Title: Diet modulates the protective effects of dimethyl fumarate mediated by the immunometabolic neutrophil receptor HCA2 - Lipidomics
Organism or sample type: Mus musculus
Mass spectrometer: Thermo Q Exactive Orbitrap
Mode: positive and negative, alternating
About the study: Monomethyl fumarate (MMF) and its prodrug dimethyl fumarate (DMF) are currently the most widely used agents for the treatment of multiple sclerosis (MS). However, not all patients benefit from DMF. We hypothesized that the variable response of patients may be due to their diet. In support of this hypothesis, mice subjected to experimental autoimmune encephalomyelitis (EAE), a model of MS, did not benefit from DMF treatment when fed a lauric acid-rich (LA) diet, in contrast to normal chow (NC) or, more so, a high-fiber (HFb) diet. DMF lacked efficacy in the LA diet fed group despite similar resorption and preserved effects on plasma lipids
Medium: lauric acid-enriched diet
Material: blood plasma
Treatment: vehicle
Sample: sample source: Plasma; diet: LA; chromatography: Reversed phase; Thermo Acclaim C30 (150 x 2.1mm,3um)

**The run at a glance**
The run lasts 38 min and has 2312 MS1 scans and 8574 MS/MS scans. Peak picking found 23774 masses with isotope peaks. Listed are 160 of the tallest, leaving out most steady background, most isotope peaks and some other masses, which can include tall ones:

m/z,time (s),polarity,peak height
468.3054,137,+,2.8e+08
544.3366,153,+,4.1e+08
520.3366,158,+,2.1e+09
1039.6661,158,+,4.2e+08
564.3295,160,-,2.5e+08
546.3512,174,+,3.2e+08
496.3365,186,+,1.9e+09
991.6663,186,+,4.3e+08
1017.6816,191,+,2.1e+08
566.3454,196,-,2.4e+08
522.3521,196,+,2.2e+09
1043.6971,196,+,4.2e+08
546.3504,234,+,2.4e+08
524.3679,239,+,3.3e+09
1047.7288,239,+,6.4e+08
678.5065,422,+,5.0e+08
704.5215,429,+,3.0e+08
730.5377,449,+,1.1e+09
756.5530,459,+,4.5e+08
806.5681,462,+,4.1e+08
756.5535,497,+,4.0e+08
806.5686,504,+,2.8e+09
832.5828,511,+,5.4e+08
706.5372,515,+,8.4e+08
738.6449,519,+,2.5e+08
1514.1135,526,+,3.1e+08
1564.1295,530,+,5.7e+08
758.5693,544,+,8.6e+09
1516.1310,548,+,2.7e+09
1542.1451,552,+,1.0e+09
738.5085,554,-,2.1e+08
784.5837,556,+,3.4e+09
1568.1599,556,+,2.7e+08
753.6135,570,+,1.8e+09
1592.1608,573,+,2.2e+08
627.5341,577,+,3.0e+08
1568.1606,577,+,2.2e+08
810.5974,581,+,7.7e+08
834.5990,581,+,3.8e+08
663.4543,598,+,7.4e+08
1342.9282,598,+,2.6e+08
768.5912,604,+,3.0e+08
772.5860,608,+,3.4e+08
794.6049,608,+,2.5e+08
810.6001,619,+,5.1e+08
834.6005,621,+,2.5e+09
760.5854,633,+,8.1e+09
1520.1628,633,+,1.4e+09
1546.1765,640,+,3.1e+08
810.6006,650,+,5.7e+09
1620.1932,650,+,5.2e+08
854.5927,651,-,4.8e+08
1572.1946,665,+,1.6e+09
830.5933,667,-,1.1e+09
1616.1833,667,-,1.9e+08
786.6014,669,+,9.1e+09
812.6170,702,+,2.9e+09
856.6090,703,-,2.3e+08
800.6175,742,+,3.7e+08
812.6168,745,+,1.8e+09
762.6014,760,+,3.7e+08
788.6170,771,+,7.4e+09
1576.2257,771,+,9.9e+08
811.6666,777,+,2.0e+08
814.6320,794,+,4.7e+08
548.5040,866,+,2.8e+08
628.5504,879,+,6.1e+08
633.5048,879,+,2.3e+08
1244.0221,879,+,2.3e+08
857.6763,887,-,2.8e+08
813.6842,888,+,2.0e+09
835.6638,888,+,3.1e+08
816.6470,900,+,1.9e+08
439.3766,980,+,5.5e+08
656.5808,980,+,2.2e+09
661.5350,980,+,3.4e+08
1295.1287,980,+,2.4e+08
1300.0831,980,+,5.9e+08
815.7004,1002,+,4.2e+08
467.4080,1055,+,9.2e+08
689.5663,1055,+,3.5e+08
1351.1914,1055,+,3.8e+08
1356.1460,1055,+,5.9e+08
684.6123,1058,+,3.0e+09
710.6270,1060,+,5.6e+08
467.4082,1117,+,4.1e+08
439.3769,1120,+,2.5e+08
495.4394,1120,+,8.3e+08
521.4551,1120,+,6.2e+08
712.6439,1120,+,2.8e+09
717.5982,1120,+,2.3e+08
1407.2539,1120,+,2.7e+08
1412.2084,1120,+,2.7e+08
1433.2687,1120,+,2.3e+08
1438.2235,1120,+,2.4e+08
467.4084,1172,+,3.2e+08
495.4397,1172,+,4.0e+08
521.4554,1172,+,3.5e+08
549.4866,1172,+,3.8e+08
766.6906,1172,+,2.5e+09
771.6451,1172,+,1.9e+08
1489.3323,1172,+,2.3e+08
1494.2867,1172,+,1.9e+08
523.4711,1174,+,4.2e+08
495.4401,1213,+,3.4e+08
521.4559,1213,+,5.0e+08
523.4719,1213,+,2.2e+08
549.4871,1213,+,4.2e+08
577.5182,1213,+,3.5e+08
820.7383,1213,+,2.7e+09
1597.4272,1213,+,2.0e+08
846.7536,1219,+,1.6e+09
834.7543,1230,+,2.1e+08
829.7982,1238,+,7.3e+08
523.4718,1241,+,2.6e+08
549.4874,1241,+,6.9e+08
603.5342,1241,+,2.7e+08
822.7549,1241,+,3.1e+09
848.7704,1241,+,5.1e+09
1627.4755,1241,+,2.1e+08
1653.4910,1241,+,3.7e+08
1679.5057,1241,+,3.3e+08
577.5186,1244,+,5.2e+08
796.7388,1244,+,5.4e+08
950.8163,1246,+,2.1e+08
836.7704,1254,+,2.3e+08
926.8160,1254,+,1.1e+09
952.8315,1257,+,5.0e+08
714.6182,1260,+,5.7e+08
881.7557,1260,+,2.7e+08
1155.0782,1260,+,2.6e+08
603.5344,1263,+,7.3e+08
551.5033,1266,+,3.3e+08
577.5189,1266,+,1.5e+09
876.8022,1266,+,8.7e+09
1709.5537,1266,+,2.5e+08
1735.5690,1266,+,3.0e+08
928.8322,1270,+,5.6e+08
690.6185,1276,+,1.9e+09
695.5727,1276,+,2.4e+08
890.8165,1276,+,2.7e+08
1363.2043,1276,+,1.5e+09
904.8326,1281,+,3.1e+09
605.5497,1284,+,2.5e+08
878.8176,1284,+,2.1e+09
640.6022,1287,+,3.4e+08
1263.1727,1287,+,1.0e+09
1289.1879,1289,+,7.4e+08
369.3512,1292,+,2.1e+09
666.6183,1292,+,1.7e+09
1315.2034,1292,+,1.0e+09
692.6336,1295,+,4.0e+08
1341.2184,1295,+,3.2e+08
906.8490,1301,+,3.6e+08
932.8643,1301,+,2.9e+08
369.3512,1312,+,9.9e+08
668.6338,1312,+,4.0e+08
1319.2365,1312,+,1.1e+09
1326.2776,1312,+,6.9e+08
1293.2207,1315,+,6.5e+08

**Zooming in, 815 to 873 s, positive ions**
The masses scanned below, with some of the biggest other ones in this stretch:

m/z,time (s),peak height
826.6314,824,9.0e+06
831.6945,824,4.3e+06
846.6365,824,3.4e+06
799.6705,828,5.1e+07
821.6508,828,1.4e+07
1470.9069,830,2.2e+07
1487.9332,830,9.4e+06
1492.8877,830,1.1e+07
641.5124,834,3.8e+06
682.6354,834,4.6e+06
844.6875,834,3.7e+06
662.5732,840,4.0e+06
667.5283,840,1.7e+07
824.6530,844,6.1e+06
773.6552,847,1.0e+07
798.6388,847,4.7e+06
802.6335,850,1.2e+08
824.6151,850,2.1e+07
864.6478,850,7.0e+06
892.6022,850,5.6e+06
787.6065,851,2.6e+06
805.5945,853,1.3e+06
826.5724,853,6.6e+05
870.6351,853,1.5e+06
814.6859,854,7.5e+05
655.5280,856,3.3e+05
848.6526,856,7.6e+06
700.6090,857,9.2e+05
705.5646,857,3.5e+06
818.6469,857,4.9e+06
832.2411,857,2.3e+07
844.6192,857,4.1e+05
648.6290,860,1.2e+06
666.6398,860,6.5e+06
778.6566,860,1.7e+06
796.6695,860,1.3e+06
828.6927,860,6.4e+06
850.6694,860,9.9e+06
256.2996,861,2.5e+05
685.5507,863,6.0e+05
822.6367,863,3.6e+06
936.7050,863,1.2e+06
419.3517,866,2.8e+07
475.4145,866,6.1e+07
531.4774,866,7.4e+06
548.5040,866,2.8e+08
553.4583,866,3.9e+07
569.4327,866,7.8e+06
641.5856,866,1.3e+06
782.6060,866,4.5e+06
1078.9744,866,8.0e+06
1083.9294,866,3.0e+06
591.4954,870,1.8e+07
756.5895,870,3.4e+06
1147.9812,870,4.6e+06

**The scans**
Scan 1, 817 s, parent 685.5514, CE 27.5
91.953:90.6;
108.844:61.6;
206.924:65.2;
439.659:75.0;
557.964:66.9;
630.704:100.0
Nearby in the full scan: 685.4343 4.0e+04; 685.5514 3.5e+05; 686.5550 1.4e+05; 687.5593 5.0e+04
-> Likely inorganic or metal-containing ion.

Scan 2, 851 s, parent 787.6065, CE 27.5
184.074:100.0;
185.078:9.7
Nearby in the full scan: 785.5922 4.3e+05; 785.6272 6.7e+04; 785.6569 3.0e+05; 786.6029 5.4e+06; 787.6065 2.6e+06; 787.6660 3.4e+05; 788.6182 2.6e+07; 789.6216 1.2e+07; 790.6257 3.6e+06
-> Ion formula C44H85NO8P+; adduct and structure open. The selected precursor is its M+1 isotope peak.

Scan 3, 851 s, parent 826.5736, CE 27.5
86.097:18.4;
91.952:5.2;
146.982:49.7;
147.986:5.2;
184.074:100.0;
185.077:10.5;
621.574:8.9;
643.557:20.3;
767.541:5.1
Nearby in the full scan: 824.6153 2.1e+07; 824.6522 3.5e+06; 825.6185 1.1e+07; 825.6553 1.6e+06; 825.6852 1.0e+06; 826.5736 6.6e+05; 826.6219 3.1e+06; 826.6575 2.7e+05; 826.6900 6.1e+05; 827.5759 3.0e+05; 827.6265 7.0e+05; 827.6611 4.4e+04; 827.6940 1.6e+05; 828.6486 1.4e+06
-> Best ion formula, uncertain: C47H82NNaO7P+. Likely class: Glycerophospholipids. Another ion of the same compound would help confirm this. The spectrum may be mixed.
Annotated peaks:
- m/z 86.097 C5H12N+
- m/z 146.982 C2H5NaO4P+

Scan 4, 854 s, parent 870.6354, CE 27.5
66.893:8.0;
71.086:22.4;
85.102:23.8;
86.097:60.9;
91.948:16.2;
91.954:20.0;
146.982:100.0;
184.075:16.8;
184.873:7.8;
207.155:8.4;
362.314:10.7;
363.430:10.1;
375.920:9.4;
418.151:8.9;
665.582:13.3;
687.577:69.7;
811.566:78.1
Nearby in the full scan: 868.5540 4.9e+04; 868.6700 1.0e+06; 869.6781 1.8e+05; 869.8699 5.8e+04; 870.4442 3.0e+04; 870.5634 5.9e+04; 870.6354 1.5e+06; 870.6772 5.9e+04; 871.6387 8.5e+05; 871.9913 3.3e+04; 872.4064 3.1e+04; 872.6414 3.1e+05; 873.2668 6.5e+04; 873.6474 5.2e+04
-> Likely the lipid PC O-42:6 (C50H90NO7P, [M+Na]+). Another ion of the same compound would help confirm this.
Annotated peaks:
- m/z 71.086 C5H11+
- m/z 85.102 C6H13+
- m/z 86.097 C5H12N+
- m/z 146.982 C2H5NaO4P+
- m/z 687.577 C47H75O3+
- m/z 811.566 C47H81NaO7P+ loss of C3H9N

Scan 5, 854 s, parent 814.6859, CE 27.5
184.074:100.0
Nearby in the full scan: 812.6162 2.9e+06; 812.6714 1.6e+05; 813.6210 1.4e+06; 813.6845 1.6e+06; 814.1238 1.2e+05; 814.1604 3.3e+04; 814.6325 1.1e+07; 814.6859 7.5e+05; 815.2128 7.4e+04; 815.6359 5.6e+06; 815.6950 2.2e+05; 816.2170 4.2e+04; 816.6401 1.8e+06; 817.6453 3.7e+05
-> [M+H]+ of SM 42:2;O2, C47H93N2O6P. The selected precursor is its M+1 isotope peak. The spectrum may be mixed.

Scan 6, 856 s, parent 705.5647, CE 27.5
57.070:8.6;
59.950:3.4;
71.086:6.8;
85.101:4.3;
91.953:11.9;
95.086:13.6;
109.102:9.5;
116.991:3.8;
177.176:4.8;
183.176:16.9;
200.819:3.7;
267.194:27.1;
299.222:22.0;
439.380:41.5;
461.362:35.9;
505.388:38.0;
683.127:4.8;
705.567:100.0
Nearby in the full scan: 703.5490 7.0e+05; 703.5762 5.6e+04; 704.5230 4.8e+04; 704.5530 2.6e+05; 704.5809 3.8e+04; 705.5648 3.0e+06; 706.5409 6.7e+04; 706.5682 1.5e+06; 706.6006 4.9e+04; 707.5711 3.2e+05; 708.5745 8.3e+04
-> Best ion formula, uncertain: C41H78NaO7+.
Annotated peaks:
- m/z 57.070 C4H9+
- m/z 71.086 C5H11+
- m/z 85.101 C6H13+
- m/z 95.086 C7H11+
- m/z 109.102 C8H13+
- m/z 183.176 C12H23O+
- m/z 267.194 C14H28NaO3+
- m/z 461.362 C27H50NaO4+
- m/z 505.388 C29H54NaO5+
- m/z 705.567 precursor

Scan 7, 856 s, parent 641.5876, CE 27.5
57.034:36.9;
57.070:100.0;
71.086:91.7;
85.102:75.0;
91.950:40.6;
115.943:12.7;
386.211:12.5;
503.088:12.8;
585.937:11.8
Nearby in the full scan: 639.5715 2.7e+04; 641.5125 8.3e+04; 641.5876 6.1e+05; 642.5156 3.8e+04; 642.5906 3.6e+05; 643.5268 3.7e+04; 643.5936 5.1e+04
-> Ranked ion formulas (unconfirmed): C43H77O3+ 0.65. Top candidate: [M+H]+ of C43H76O3. Assuming C43H77O3+: fragment formulas: 85.102 C6H13+, 71.086 C5H11+, 57.070 C4H9+, 57.034 C3H5O+. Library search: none.

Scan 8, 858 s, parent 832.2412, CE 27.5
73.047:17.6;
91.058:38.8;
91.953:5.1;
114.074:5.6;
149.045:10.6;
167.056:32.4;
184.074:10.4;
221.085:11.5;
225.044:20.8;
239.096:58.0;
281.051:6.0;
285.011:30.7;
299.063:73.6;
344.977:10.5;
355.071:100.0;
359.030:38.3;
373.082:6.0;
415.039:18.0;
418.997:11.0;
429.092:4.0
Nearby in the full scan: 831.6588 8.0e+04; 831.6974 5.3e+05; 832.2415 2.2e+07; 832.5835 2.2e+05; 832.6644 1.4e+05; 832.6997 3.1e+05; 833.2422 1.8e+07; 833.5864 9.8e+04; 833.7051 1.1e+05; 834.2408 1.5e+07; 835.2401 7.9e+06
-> Likely siloxane background ion.

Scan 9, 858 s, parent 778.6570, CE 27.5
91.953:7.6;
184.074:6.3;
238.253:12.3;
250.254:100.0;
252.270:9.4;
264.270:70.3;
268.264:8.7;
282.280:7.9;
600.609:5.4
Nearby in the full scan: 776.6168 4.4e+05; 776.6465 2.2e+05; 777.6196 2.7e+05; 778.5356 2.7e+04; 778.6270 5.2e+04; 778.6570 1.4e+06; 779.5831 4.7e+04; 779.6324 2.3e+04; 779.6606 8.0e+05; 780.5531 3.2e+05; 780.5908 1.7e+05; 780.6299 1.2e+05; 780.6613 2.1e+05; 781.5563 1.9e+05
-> Ion C47H88NO7+, likely [M+H-H2O]+ of C47H89NO8; structure open. Likely class: Sphingolipids.
Annotated peaks:
- m/z 238.253 C16H32N+
- m/z 250.254 C17H32N+
- m/z 252.270 C17H34N+
- m/z 264.270 C18H34N+
- m/z 268.264 C17H34NO+
- m/z 282.280 C18H36NO+
- m/z 600.609 C41H78NO+ loss of C6H10O6

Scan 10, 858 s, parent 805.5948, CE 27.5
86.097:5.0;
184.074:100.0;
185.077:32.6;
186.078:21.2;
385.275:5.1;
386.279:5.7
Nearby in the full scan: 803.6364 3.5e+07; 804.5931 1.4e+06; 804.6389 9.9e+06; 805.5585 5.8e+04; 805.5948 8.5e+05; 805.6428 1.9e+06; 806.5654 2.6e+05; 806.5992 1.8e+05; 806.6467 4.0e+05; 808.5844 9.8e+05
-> Best ion formula, uncertain: C47H83NO7P+. The spectrum may be mixed.

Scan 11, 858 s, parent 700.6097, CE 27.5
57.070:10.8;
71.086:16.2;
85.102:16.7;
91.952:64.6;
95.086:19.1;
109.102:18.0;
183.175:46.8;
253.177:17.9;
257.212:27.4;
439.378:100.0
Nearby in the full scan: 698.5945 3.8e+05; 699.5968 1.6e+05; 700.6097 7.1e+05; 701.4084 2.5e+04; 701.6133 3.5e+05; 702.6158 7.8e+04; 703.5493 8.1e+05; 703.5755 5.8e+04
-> Ion C41H82NO7+, likely [M+NH4]+ of C41H78O7; structure open.
Annotated peaks:
- m/z 57.070 C4H9+
- m/z 71.086 C5H11+
- m/z 85.102 C6H13+
- m/z 95.086 C7H11+
- m/z 109.102 C8H13+
- m/z 183.175 C12H23O+
- m/z 257.212 C15H29O3+
- m/z 439.378 C27H51O4+
Ranked candidates for C41H78O7 [M+NH4]+:
- [2,2-bis(dodecanoyloxymethyl)-3-hydroxypropyl] dodecanoate, CCCCCCCCCCCC(=O)OCC(CO)(COC(=O)CCCCCCCCCCC)COC(=O)CCCCCCCCCCC 7%
- none of these 93%

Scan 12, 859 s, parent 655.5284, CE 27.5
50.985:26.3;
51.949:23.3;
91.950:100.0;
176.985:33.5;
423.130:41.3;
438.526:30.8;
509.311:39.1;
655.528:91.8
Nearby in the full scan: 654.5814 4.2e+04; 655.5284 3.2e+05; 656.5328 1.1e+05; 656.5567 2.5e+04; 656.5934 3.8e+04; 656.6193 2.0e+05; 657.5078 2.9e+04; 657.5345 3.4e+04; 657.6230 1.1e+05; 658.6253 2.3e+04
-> Likely inorganic or metal-containing ion.

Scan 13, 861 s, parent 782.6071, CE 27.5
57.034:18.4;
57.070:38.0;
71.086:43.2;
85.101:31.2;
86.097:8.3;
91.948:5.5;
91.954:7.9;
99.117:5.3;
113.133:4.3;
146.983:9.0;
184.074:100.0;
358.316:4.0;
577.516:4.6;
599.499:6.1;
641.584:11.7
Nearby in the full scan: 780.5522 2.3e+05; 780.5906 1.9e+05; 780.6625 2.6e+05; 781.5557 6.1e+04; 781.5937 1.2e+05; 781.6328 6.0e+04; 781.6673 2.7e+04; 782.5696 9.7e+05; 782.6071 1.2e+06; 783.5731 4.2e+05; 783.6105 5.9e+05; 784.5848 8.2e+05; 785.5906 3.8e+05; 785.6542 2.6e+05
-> Low-mass fragments fit 99.117 C7H15+, 86.097 C5H12N+, 85.101 C6H13+, 71.086 C5H11+, 57.070 C4H9+, 57.034 C3H5O+. No formula scored well. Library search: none.

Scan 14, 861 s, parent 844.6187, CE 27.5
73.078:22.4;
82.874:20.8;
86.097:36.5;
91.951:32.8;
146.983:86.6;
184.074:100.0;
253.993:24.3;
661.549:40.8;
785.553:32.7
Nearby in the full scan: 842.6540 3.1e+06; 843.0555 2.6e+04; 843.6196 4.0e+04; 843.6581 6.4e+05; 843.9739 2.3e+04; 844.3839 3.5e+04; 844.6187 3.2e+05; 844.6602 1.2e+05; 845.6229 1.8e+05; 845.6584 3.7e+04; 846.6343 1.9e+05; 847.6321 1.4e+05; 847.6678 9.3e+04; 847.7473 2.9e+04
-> Ion formula C48H88NNaO7P+; adduct and structure open. Likely class: Glycerophospholipids.
Annotated peaks:
- m/z 86.097 C5H12N+
- m/z 146.983 C2H5NaO4P+
- m/z 785.553 C45H79NaO7P+ loss of C3H9N

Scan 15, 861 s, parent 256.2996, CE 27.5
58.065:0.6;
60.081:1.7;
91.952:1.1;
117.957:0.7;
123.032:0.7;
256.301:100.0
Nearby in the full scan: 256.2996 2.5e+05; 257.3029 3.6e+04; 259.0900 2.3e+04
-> Ion formula C17H38N+; adduct and structure open.

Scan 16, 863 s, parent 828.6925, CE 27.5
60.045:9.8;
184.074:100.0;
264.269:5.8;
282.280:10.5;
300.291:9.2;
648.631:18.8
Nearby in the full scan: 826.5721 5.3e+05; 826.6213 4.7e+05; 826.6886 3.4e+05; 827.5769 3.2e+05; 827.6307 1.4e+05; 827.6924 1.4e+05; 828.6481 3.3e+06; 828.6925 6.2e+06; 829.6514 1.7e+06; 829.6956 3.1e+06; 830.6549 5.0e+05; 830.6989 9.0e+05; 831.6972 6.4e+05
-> Mass differences fit C6H12O6 to 648.631. Low-mass fragments fit 60.045 C2H6NO+. No formula scored well. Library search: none.

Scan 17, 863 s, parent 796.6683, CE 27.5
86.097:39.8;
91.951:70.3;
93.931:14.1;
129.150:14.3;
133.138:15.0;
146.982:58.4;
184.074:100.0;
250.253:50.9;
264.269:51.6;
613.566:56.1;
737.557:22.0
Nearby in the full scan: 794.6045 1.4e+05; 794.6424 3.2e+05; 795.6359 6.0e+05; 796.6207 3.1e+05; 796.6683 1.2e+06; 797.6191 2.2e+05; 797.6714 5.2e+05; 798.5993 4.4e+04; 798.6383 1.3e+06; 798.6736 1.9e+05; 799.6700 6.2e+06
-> hexosylceramide; HexCer 41:2;O2; C47H89NO8; [M+H]+.
Annotated peaks:
- m/z 250.253 C17H32N+
- m/z 264.269 C18H34N+

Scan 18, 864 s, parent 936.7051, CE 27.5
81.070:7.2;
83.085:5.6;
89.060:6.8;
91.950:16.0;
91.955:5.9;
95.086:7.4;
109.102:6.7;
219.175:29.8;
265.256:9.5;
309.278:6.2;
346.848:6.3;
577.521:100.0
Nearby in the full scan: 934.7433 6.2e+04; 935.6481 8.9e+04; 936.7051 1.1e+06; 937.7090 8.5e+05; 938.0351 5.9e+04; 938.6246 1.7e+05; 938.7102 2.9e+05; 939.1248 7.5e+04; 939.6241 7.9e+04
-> Low-mass fragments fit 109.102 C8H13+, 95.086 C7H11+, 89.060 C4H9O2+, 83.085 C6H11+, 81.070 C6H9+. No formula scored well. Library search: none.

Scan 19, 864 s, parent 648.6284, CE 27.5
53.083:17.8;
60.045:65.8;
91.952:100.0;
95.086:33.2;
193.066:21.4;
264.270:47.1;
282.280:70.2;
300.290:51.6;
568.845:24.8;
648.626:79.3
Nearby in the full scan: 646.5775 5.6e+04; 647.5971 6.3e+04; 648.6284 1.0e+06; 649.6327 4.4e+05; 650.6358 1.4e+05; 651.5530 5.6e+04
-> Lipid: Cer 18:1;O2/24:1 (C42H81NO3, [M+H]+).
Annotated peaks:
- m/z 60.045 C2H6NO+
- m/z 95.086 C7H11+
- m/z 264.270 C18H34N+
- m/z 282.280 C18H36NO+
- m/z 300.290 C18H38NO2+
- m/z 648.626 precursor

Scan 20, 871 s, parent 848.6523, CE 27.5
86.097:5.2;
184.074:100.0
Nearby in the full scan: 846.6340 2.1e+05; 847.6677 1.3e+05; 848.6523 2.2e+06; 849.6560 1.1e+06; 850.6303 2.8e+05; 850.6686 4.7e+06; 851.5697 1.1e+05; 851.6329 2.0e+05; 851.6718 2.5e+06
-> This mass peaks at the same time as that of scan 4, and together they fit one molecule, C50H90NO7P, as [M+Na]+ there and [M+H]+ here. Level 3: PC O-42:6 | C50H90NO7P | [M+H]+.
Annotated peaks:
- m/z 86.097 C5H12N+
- m/z 184.074 C5H15NO4P+

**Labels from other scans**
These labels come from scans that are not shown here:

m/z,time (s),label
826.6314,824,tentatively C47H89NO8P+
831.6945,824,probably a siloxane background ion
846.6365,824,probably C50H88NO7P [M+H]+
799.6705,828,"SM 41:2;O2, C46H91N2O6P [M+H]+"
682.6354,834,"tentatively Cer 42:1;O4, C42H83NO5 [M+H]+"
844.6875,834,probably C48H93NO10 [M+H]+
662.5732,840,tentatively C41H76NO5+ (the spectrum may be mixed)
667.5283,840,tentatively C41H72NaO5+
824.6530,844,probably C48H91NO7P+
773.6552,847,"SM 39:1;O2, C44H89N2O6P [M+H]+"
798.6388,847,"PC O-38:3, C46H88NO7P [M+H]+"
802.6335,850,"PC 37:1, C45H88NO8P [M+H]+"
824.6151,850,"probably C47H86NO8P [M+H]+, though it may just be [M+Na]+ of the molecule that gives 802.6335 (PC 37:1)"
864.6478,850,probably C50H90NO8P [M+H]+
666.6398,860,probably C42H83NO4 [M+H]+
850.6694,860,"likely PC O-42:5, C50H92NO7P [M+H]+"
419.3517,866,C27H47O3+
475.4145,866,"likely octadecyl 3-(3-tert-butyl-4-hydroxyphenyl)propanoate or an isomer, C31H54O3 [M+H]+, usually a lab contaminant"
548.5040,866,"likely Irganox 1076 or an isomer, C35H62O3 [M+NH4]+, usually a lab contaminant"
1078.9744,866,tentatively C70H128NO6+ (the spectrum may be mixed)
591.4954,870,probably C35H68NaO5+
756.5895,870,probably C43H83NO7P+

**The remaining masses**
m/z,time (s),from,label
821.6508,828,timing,probably [M+Na]+ of the molecule that gives 799.6705 (SM 41:2;O2)
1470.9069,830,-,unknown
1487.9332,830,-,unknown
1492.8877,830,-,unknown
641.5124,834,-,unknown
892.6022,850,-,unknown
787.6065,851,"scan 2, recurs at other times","perhaps an isotope peak of C44H85NO8P+ (perhaps background, or a peak's tail)"
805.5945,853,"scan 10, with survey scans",probably an isotope peak of 804.5920
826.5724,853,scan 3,tentatively C47H82NNaO7P+ (the spectrum may be mixed)
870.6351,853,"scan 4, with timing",probably [M+Na]+ of the molecule that gives 848.6526 (PC O-42:6)
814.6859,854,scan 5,perhaps an isotope peak of C47H94N2O6P+
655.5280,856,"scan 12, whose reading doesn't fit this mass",unknown
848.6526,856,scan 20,"PC O-42:6, C50H90NO7P [M+H]+"
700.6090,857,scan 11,probably C41H78O7 [M+NH4]+
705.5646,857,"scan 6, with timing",probably [M+Na]+ of the molecule that gives 700.6090 (C41H78O7)
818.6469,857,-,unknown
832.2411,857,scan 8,probably a siloxane background ion
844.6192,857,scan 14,C48H88NNaO7P+
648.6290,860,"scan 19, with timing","Cer 18:1;O2/24:1, C42H81NO3 [M+H]+, though it may just be [M+H-H2O]+ of the molecule that gives 666.6398 (C42H83NO4)"
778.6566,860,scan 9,probably C47H89NO8 [M+H-H2O]+
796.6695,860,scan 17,"HexCer 41:2;O2, C47H89NO8 [M+H]+"
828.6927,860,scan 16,unknown
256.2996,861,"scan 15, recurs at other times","probably C17H38N+ (perhaps background, or a peak's tail)"
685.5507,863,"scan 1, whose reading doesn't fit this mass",unknown
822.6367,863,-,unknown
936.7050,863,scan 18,unknown
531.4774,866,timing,"probably [M+H]+ of the molecule that gives 548.5040 (likely Irganox 1076 or an isomer), usually a lab contaminant"
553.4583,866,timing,"probably [M+Na]+ of the molecule that gives 548.5040 (likely Irganox 1076 or an isomer), usually a lab contaminant"
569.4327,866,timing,"probably [M+K]+ of the molecule that gives 548.5040 (likely Irganox 1076 or an isomer), usually a lab contaminant"
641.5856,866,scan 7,unknown
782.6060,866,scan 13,unknown
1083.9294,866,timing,"probably [2M+Na]+ of the molecule that gives 548.5040 (likely Irganox 1076 or an isomer), usually a lab contaminant"
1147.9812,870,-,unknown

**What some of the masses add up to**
- At 828 s, 2 masses probably come from one molecule, SM 41:2;O2 (C46H91N2O6P): 799.6705 [M+H]+ and 821.6508 [M+Na]+.
- At 856 s, 2 masses probably come from one molecule, PC O-42:6 (C50H90NO7P): 848.6526 [M+H]+ and 870.6351 [M+Na]+.
- At 857 s, 2 masses probably come from one molecule, C41H78O7: 700.6090 [M+NH4]+ and 705.5646 [M+Na]+.
- At 866 s, 5 masses probably come from one molecule, likely Irganox 1076 or an isomer (C35H62O3), usually a lab contaminant: 548.5040 [M+NH4]+, 531.4774 [M+H]+, 553.4583 [M+Na]+, 569.4327 [M+K]+ and 1083.9294 [2M+Na]+.